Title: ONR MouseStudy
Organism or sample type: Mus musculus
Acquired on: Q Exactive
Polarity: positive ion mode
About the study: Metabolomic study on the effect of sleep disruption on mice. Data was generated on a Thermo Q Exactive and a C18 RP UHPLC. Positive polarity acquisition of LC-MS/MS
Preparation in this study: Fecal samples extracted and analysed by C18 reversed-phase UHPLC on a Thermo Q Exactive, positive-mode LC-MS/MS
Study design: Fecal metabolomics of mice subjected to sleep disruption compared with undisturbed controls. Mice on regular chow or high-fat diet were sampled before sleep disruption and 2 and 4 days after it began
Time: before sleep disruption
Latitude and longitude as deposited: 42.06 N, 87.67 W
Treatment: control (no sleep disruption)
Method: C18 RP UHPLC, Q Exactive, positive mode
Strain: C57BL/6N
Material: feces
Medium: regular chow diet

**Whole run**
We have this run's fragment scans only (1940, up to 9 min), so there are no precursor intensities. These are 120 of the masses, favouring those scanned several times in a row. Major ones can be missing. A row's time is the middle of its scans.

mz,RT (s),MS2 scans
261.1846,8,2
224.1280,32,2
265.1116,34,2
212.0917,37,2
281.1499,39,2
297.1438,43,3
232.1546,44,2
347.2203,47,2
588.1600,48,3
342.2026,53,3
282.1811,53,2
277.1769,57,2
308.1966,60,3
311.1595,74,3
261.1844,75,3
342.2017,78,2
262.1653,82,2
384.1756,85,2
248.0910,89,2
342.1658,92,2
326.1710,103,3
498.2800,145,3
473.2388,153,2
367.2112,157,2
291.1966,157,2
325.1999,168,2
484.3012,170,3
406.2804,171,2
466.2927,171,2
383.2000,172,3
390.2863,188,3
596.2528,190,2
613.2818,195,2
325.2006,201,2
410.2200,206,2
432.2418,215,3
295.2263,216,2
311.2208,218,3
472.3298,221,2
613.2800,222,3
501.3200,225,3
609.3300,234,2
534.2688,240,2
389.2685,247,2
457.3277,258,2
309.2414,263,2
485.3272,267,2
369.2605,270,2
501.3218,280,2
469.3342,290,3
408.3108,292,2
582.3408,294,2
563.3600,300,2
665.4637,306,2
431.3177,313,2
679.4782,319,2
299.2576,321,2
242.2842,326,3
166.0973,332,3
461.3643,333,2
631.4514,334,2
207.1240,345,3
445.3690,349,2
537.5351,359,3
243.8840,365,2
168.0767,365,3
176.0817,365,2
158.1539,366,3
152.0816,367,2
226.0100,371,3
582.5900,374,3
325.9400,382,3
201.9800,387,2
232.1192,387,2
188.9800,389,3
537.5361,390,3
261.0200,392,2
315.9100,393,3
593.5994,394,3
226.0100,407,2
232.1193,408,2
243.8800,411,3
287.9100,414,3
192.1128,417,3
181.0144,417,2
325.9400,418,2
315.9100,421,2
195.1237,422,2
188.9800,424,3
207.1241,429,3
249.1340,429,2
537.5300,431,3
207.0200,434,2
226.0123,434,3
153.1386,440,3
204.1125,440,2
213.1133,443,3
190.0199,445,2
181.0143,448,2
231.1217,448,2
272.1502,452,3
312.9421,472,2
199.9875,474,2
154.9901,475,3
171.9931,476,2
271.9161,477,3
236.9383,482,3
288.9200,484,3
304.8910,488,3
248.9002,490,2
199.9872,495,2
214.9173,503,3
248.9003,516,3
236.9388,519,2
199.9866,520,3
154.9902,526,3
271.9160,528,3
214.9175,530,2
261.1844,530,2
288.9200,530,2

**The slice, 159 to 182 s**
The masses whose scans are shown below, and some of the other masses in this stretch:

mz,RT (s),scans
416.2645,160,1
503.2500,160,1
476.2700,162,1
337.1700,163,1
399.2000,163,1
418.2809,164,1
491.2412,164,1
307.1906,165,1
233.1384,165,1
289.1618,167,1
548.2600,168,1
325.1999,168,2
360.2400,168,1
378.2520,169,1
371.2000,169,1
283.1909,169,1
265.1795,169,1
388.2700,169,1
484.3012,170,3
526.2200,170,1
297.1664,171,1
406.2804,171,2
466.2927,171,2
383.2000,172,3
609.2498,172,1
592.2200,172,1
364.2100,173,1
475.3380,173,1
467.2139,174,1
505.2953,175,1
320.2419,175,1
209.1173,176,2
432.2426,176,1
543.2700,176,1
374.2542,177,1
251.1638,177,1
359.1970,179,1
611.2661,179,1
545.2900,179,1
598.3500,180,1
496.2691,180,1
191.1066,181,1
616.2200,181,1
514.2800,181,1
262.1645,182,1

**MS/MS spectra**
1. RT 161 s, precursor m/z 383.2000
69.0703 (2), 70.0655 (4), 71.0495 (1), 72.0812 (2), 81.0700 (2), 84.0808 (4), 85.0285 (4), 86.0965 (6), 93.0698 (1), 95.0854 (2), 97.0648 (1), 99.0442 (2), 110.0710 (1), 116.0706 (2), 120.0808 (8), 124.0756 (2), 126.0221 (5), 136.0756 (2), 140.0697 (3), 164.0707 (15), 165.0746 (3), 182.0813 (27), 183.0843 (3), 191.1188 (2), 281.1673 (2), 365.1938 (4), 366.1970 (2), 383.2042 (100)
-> Low-mass fragments fit 120.0808 C8H10N+, 116.0706 C5H10NO2+, 95.0854 C7H11+, 93.0698 C7H9+, 86.0965 C5H12N+, 85.0285 C4H5O2+, 84.0808 C5H10N+, 81.0700 C6H9+, 72.0812 C4H10N+, 70.0655 C4H8N+, 69.0703 C5H9+. Often a marker: 120.0808 (phenylalanine immonium), 86.0965 (leucine or isoleucine immonium), 84.0808 (lysine or pipecolate immonium); isomers are possible. Tentative formulas, best first: C19H31N2O4S+, score 0.18.

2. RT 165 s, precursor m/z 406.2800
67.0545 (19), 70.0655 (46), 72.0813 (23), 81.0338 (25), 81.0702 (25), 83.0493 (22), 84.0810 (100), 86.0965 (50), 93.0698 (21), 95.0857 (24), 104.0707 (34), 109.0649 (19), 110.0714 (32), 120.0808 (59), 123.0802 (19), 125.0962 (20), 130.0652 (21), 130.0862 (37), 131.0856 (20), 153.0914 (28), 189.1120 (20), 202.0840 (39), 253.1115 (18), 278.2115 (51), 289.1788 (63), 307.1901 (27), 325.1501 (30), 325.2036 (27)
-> Low-mass fragments fit 131.0856 C10H11+, 130.0652 C9H8N+, 120.0808 C8H10N+, 104.0707 C4H10NO2+, 95.0857 C7H11+, 93.0698 C7H9+, 86.0965 C5H12N+, 84.0810 C5H10N+, 81.0702 C6H9+, 72.0813 C4H10N+, 70.0655 C4H8N+, 67.0545 C5H7+. Often a marker: 130.0652 (indole methylene), 120.0808 (phenylalanine immonium), 86.0965 (leucine or isoleucine immonium); isomers are possible. Tentative formulas, best first: C20H40NO7+, score 0.45.

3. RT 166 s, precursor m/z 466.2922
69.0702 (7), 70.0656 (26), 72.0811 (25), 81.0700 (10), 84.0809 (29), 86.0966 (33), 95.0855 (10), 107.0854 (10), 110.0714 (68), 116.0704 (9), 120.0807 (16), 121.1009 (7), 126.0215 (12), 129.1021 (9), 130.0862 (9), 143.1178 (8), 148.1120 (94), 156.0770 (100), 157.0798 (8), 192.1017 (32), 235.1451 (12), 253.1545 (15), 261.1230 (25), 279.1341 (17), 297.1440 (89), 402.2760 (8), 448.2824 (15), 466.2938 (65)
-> Best ion formula, uncertain: C24H40N3O6+. A better scan would help confirm this.
Peaks: 69.0702 C5H9+; 70.0656 C4H8N+; 72.0811 C4H10N+; 81.0700 C6H9+; 84.0809 C5H10N+; 86.0966 C5H12N+; 95.0855 C7H11+; 107.0854 C8H11+; 110.0714 C5H8N3+; 116.0704 C5H10NO2+; 120.0807 C8H10N+; 129.1021 C6H13N2O+; 130.0862 C6H12NO2+; 143.1178 C7H15N2O+; 148.1120 C10H14N+; 156.0770 C6H10N3O2+; 192.1017 C11H14NO2+; 235.1451 C13H19N2O2+; 253.1545 C13H21N2O3+; 261.1230 C14H17N2O3+; 279.1341 C14H19N2O4+ (loss of C10H21NO2); 297.1440 C14H21N2O5+ (loss of C10H19NO); 402.2760 C23H36N3O3+ (loss of CH2O2 + H2O); 448.2824 C24H38N3O5+ (loss of H2O); 466.2938 C24H40N3O6+ precursor

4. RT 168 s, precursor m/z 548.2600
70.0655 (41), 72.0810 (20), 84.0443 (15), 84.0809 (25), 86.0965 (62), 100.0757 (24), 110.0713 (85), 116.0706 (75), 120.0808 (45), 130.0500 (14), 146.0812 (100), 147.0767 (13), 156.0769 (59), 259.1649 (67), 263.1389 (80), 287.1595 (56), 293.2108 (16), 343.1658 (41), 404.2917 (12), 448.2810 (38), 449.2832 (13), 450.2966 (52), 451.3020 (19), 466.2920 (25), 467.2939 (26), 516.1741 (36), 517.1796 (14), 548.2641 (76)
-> Low-mass fragments fit 146.0812 C6H12NO3+, 130.0500 C5H8NO3+, 120.0808 C8H10N+, 116.0706 C5H10NO2+, 86.0965 C5H12N+, 84.0809 C5H10N+, 84.0443 C4H6NO+, 72.0810 C4H10N+, 70.0655 C4H8N+. Often a marker: 120.0808 (phenylalanine immonium), 84.0809 (lysine or pipecolate immonium), 84.0443 (glutamate or glutamine fragment); isomers are possible.

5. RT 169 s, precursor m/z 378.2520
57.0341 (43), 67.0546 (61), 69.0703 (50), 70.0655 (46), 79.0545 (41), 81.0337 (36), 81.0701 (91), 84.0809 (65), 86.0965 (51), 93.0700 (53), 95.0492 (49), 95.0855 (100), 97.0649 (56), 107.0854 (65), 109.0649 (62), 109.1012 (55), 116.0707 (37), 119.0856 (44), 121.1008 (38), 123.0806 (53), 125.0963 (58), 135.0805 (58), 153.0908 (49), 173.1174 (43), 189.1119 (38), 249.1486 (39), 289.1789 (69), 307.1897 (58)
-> Best ion formula, uncertain: C18H36NO7+.
Peaks: 57.0341 C3H5O+; 67.0546 C5H7+; 69.0703 C5H9+; 79.0545 C6H7+; 81.0337 C5H5O+; 81.0701 C6H9+; 93.0700 C7H9+; 95.0492 C6H7O+; 95.0855 C7H11+; 97.0649 C6H9O+; 107.0854 C8H11+; 109.0649 C7H9O+; 109.1012 C8H13+; 119.0856 C9H11+; 123.0806 C8H11O+; 125.0963 C8H13O+; 135.0805 C9H11O+; 153.0908 C9H13O2+; 173.1174 C9H17O3+; 189.1119 C9H17O4+ (loss of C9H19NO3); 249.1486 C15H21O3+; 289.1789 C18H25O3+; 307.1897 C18H27O4+

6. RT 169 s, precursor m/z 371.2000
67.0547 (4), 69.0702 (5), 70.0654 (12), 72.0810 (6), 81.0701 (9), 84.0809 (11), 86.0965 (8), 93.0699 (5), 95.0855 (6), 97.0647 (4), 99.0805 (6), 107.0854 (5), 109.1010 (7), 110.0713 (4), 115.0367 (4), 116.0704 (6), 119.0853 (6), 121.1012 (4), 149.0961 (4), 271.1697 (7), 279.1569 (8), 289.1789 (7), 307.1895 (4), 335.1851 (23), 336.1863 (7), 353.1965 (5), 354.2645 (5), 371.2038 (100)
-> Low-mass fragments fit 119.0853 C9H11+, 116.0704 C5H10NO2+, 109.1010 C8H13+, 107.0854 C8H11+, 95.0855 C7H11+, 93.0699 C7H9+, 86.0965 C5H12N+, 84.0809 C5H10N+, 81.0701 C6H9+, 72.0810 C4H10N+, 70.0654 C4H8N+, 69.0702 C5H9+, 67.0547 C5H7+. Often a marker: 86.0965 (leucine or isoleucine immonium), 84.0809 (lysine or pipecolate immonium), 70.0654 (proline immonium); isomers are possible.

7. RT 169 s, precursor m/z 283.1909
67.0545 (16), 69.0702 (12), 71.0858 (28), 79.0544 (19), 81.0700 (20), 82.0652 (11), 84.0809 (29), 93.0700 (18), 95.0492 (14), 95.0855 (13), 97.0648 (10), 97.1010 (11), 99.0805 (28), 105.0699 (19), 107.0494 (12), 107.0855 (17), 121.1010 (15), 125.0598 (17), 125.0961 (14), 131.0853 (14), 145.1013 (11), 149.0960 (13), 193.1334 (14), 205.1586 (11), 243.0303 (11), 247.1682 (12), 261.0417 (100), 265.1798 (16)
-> Losses from the precursor: H2O to 265.1798. Low-mass fragments fit 107.0855 C8H11+, 105.0699 C8H9+, 97.1010 C7H13+, 95.0855 C7H11+, 93.0700 C7H9+, 84.0809 C5H10N+, 82.0652 C5H8N+, 81.0700 C6H9+, 79.0544 C6H7+, 71.0858 C5H11+, 69.0702 C5H9+, 67.0545 C5H7+. Often a marker: 84.0809 (lysine or pipecolate immonium); isomers are possible.

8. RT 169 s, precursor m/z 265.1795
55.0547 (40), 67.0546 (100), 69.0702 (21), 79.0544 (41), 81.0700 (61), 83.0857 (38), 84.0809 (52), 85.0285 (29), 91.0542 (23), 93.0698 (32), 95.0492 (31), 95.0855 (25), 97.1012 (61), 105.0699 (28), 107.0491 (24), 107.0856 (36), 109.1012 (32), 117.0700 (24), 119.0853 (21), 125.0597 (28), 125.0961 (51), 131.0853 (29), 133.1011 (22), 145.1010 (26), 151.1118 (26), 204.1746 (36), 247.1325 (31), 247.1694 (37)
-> Losses from the precursor: H2O to 247.1694. Low-mass fragments fit 145.1010 C11H13+, 131.0853 C10H11+, 119.0853 C9H11+, 117.0700 C9H9+, 109.1012 C8H13+, 107.0856 C8H11+, 105.0699 C8H9+, 97.1012 C7H13+, 95.0855 C7H11+, 93.0698 C7H9+, 91.0542 C7H7+, 85.0285 C4H5O2+, 84.0809 C5H10N+, 83.0857 C6H11+, 81.0700 C6H9+, 79.0544 C6H7+, 69.0702 C5H9+, 67.0546 C5H7+, 55.0547 C4H7+. Often a marker: 91.0542 (benzyl or tropylium), 84.0809 (lysine or pipecolate immonium); isomers are possible.

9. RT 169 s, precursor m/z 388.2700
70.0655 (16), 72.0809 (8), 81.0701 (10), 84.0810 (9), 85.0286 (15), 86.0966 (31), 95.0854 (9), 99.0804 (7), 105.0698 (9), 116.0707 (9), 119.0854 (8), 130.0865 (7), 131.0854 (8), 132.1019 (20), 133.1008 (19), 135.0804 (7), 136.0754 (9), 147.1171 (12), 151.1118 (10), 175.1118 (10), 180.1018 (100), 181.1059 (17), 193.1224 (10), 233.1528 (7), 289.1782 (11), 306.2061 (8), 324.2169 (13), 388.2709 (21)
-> Tentative formulas, best first: C20H38NO6+, score 0.90. If right, neutral C20H37NO6, [M+H]+. Assuming C20H38NO6+: assigned ions: 324.2169 C18H30NO4+, 306.2061 C18H28NO3+, 289.1782 C18H25O3+, 193.1224 C12H17O2+, 180.1018 C10H14NO2+, 175.1118 C12H15O+, 151.1118 C10H15O+, 147.1171 C11H15+, 136.0754 C8H10NO+, 135.0804 C9H11O+, 132.1019 C6H14NO2+, 131.0854 C10H11+, 130.0865 C6H12NO2+, 119.0854 C9H11+, 116.0707 C5H10NO2+, 105.0698 C8H9+, 99.0804 C6H11O+, 95.0854 C7H11+, 86.0966 C5H12N+, 85.0286 C4H5O2+, 84.0810 C5H10N+, 81.0701 C6H9+, 72.0809 C4H10N+, 70.0655 C4H8N+.

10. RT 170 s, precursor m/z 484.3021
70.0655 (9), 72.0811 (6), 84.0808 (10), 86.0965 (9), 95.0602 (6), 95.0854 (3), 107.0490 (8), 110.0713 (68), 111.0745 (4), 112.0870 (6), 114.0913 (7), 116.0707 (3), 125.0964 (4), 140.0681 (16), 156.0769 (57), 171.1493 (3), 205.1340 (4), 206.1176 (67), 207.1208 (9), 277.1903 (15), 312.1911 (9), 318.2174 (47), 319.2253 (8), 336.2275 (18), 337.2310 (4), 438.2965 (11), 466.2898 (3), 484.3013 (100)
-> Ion C24H42N3O7+, likely [M+H]+ of C24H41N3O7; structure open. Class: Carboxylic acids and derivatives. A better scan would help confirm this.
Peaks: 70.0655 C4H8N+; 72.0811 C4H10N+; 84.0808 C5H10N+; 86.0965 C5H12N+; 95.0602 C5H7N2+; 95.0854 C7H11+; 107.0490 C7H7O+; 110.0713 C5H8N3+; 112.0870 C5H10N3+; 114.0913 C6H12NO+; 116.0707 C5H10NO2+; 125.0964 C8H13O+; 156.0769 C6H10N3O2+; 171.1493 C9H19N2O+; 205.1340 C12H17N2O+; 206.1176 C12H16NO2+; 277.1903 C16H25N2O2+; 312.1911 C15H26N3O4+ (loss of C9H16O3); 318.2174 C18H28N3O2+ (loss of C6H14O5); 336.2275 C18H30N3O3+ (loss of C6H12O4); 438.2965 C23H40N3O5+ (loss of CH2O2); 466.2898 C24H40N3O6+ (loss of H2O); 484.3013 C24H42N3O7+ precursor

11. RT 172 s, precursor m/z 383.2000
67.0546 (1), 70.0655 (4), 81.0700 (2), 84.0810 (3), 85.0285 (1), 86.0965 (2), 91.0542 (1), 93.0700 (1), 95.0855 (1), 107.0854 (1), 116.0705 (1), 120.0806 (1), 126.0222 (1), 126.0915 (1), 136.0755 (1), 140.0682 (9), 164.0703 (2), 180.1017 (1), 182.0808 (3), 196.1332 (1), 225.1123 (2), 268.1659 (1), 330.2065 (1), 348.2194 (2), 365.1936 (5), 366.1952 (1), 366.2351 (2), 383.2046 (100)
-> Low-mass fragments fit 120.0806 C8H10N+, 116.0705 C5H10NO2+, 107.0854 C8H11+, 95.0855 C7H11+, 93.0700 C7H9+, 91.0542 C7H7+, 86.0965 C5H12N+, 85.0285 C4H5O2+, 84.0810 C5H10N+, 81.0700 C6H9+, 70.0655 C4H8N+, 67.0546 C5H7+. Often a marker: 120.0806 (phenylalanine immonium), 86.0965 (leucine or isoleucine immonium), 84.0810 (lysine or pipecolate immonium); isomers are possible.

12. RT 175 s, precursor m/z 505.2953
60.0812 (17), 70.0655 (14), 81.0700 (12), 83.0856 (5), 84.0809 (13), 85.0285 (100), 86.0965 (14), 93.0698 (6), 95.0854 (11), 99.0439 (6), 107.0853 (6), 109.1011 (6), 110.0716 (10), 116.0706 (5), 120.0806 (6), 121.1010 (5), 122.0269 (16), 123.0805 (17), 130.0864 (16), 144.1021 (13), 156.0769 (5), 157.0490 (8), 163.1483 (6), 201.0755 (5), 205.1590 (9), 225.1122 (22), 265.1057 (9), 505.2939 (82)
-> Low-mass fragments fit 163.1483 C12H19+, 120.0806 C8H10N+, 116.0706 C5H10NO2+, 109.1011 C8H13+, 107.0853 C8H11+, 95.0854 C7H11+, 93.0698 C7H9+, 86.0965 C5H12N+, 85.0285 C4H5O2+, 84.0809 C5H10N+, 81.0700 C6H9+, 70.0655 C4H8N+, 60.0812 C3H10N+. Often a marker: 85.0285 (the acylcarnitine marker); isomers are possible.

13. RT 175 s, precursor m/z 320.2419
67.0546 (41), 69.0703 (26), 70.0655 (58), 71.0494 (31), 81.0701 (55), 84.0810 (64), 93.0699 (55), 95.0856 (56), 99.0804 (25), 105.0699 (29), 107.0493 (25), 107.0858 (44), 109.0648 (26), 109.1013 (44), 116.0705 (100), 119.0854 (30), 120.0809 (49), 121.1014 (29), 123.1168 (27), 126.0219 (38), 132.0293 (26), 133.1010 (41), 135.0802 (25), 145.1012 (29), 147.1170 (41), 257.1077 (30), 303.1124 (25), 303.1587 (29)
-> Best ion formula, uncertain: C16H34NO5+. The call may need more than this one scan.
Peaks: 67.0546 C5H7+; 69.0703 C5H9+; 71.0494 C4H7O+; 81.0701 C6H9+; 93.0699 C7H9+; 95.0856 C7H11+; 99.0804 C6H11O+; 105.0699 C8H9+; 107.0493 C7H7O+; 107.0858 C8H11+; 109.0648 C7H9O+; 109.1013 C8H13+; 119.0854 C9H11+; 123.1168 C9H15+; 135.0802 C9H11O+; 145.1012 C11H13+; 147.1170 C11H15+

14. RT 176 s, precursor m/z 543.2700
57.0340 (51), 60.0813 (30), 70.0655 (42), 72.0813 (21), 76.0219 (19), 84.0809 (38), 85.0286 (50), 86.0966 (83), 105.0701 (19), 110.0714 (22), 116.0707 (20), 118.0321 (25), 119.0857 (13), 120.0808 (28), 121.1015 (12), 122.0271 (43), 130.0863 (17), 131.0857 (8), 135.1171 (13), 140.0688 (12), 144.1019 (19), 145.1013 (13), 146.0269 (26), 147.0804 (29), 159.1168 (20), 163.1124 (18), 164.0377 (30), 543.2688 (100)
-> Low-mass fragments fit 163.1124 C11H15O+, 159.1168 C12H15+, 145.1013 C11H13+, 135.1171 C10H15+, 131.0857 C10H11+, 120.0808 C8H10N+, 119.0857 C9H11+, 116.0707 C5H10NO2+, 105.0701 C8H9+, 86.0966 C5H12N+, 85.0286 C4H5O2+, 84.0809 C5H10N+, 72.0813 C4H10N+, 70.0655 C4H8N+, 60.0813 C3H10N+, 57.0340 C3H5O+. Often a marker: 120.0808 (phenylalanine immonium), 86.0966 (leucine or isoleucine immonium), 85.0286 (the acylcarnitine marker); isomers are possible.

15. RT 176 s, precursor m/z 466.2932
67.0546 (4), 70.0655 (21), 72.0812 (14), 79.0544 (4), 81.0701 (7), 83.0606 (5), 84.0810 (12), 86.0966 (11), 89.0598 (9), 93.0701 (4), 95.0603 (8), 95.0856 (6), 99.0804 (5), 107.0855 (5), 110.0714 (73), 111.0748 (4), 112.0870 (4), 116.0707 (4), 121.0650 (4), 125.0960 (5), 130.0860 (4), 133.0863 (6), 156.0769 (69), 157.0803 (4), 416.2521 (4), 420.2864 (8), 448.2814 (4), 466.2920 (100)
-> Comes out with scan 10, and the two masses fit one molecule, C24H41N3O7, as [M+H]+ there and [M+H-H2O]+ here. The ion is then C24H40N3O6+.
Peaks: 67.0546 C5H7+; 70.0655 C4H8N+; 72.0812 C4H10N+; 79.0544 C6H7+; 81.0701 C6H9+; 83.0606 C4H7N2+; 84.0810 C5H10N+; 86.0966 C5H12N+; 93.0701 C7H9+; 95.0603 C5H7N2+; 95.0856 C7H11+; 99.0804 C6H11O+; 107.0855 C8H11+; 110.0714 C5H8N3+; 112.0870 C5H10N3+; 116.0707 C5H10NO2+; 121.0650 C8H9O+; 125.0960 C8H13O+; 130.0860 C6H12NO2+; 156.0769 C6H10N3O2+; 416.2521 C23H34N3O4+; 420.2864 C23H38N3O4+ (loss of CH2O2); 448.2814 C24H38N3O5+ (loss of H2O); 466.2920 C24H40N3O6+ precursor

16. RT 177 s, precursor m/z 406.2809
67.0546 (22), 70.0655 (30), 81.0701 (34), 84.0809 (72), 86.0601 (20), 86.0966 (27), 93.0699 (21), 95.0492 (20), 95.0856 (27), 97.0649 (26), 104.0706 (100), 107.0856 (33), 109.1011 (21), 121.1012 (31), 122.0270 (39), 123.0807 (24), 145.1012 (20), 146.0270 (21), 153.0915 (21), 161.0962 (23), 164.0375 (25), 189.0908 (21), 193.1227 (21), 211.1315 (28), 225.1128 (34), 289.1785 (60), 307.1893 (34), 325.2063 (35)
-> Low-mass fragments fit 145.1012 C11H13+, 109.1011 C8H13+, 107.0856 C8H11+, 104.0706 C4H10NO2+, 95.0856 C7H11+, 93.0699 C7H9+, 86.0966 C5H12N+, 86.0601 C4H8NO+, 84.0809 C5H10N+, 81.0701 C6H9+, 70.0655 C4H8N+, 67.0546 C5H7+. Often a marker: 86.0966 (leucine or isoleucine immonium), 84.0809 (lysine or pipecolate immonium), 70.0655 (proline immonium); isomers are possible. Tentative formulas, best first: C20H40NO7+, score 0.32.

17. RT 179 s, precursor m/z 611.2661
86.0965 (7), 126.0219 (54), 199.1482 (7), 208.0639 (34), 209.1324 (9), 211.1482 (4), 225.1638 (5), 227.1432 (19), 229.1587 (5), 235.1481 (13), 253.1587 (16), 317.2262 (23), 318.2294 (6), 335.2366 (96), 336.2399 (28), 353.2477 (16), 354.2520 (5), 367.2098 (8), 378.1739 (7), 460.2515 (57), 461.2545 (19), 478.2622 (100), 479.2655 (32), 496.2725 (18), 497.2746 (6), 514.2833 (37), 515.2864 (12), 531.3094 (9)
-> Ion C26H47N2O10S2+, likely [M+NH4]+ of C26H43NO10S2; structure open. Class: Steroids and steroid derivatives.
Peaks: 86.0965 C5H12N+; 126.0219 C2H8NO3S+; 199.1482 C15H19+; 208.0639 C7H14NO4S+; 211.1482 C16H19+; 225.1638 C17H21+; 227.1432 C16H19O+; 229.1587 C16H21O+; 378.1739 C16H28NO9+; 460.2515 C22H38NO9+ (loss of C4H9NOS2); 496.2725 C23H46NO6S2+ (loss of C3HNO4); 514.2833 C26H44NO7S+ (loss of H3NO3S); 531.3094 C26H47N2O7S+ (loss of SO3)

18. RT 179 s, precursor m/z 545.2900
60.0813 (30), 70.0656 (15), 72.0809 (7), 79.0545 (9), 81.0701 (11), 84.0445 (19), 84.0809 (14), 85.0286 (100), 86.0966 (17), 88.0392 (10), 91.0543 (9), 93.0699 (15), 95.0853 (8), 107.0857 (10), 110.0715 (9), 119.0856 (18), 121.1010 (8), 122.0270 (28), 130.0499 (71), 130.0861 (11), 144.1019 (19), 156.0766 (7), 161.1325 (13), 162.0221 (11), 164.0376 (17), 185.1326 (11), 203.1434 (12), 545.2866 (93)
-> Low-mass fragments fit 161.1325 C12H17+, 130.0499 C5H8NO3+, 119.0856 C9H11+, 107.0857 C8H11+, 95.0853 C7H11+, 93.0699 C7H9+, 91.0543 C7H7+, 88.0392 C3H6NO2+, 86.0966 C5H12N+, 85.0286 C4H5O2+, 84.0809 C5H10N+, 84.0445 C4H6NO+, 81.0701 C6H9+, 79.0545 C6H7+, 72.0809 C4H10N+, 70.0656 C4H8N+, 60.0813 C3H10N+. Often a marker: 86.0966 (leucine or isoleucine immonium), 85.0286 (the acylcarnitine marker), 84.0445 (glutamate or glutamine fragment); isomers are possible.

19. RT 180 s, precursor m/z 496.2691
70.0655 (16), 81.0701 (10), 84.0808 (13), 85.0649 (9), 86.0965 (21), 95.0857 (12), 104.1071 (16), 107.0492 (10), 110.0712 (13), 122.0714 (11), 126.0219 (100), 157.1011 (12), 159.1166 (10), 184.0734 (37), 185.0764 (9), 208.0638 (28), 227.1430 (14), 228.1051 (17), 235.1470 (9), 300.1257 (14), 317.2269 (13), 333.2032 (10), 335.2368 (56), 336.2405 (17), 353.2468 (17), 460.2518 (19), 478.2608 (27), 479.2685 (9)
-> Level 3: C26H41NO6S | [M+H]+ | CC(CCC(=O)NCCS(=O)(=O)O)C1CCC2C3C=CC4CC(=O)CCC4(C)C3CC(O)C12C or isomer.
Peaks: 70.0655 C4H8N+; 81.0701 C6H9+; 85.0649 C5H9O+; 86.0965 C5H12N+; 95.0857 C7H11+; 126.0219 C2H8NO3S+; 157.1011 C12H13+; 159.1166 C12H15+; 208.0638 C7H14NO4S+; 227.1430 C16H19O+; 317.2269 C24H29+; 335.2368 C24H31O+; 353.2468 C24H33O2+; 460.2518 C26H38NO4S+ (loss of 2 H2O); 478.2608 C26H40NO5S+ (loss of H2O)

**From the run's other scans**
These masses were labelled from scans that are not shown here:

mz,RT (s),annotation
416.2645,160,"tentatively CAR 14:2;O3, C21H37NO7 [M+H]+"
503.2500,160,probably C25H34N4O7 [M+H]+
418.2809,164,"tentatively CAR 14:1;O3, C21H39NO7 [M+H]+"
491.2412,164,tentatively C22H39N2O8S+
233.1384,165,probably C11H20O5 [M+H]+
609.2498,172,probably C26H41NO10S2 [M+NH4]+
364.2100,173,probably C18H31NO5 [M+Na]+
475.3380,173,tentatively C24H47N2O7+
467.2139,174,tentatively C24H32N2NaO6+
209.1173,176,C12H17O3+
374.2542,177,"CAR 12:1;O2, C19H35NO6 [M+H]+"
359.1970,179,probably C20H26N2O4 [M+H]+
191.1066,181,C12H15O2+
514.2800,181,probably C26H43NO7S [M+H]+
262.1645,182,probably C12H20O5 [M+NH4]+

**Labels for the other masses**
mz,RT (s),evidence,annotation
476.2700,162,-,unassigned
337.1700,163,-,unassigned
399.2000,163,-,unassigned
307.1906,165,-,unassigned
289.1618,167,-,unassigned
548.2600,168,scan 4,unassigned
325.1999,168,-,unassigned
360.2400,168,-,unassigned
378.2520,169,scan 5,tentatively C18H36NO7+
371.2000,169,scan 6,unassigned
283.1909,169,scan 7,unassigned
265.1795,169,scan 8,unassigned
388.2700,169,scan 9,unassigned
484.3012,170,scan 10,probably C24H41N3O7 [M+H]+
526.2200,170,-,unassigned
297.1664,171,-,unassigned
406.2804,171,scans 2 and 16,unassigned
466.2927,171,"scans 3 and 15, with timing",probably [M+H-H2O]+ of the molecule that gives 484.3012 (C24H41N3O7)
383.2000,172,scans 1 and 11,unassigned
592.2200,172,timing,probably [M+H]+ of the molecule that gives 609.2498 (C26H41NO10S2)
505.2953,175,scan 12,unassigned
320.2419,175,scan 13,tentatively C16H34NO5+
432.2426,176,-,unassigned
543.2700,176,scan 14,unassigned
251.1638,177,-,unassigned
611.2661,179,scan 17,probably C26H43NO10S2 [M+NH4]+
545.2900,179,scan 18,unassigned
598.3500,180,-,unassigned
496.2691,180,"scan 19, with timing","tentatively CC(CCC(=O)NCCS(=O)(=O)O)C1CCC2C3C=CC4CC(=O)CCC4(C)C3CC(O)C12C or an isomer, C26H41NO6S [M+H]+, though it may just be [M+H-H2O]+ of the molecule that gives 514.2800 (C26H43NO7S)"
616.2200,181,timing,probably [M+Na]+ of the molecule that gives 611.2661 (C26H43NO10S2)

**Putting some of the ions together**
- At 170 s, 2 masses probably come from one molecule, C24H41N3O7: 484.3012 [M+H]+ and 466.2927 [M+H-H2O]+.
- At 172 s, 2 masses probably come from one molecule, C26H41NO10S2: 609.2498 [M+NH4]+ and 592.2200 [M+H]+.
- At 179 s, 2 masses probably come from one molecule, C26H43NO10S2: 611.2661 [M+NH4]+ and 616.2200 [M+Na]+.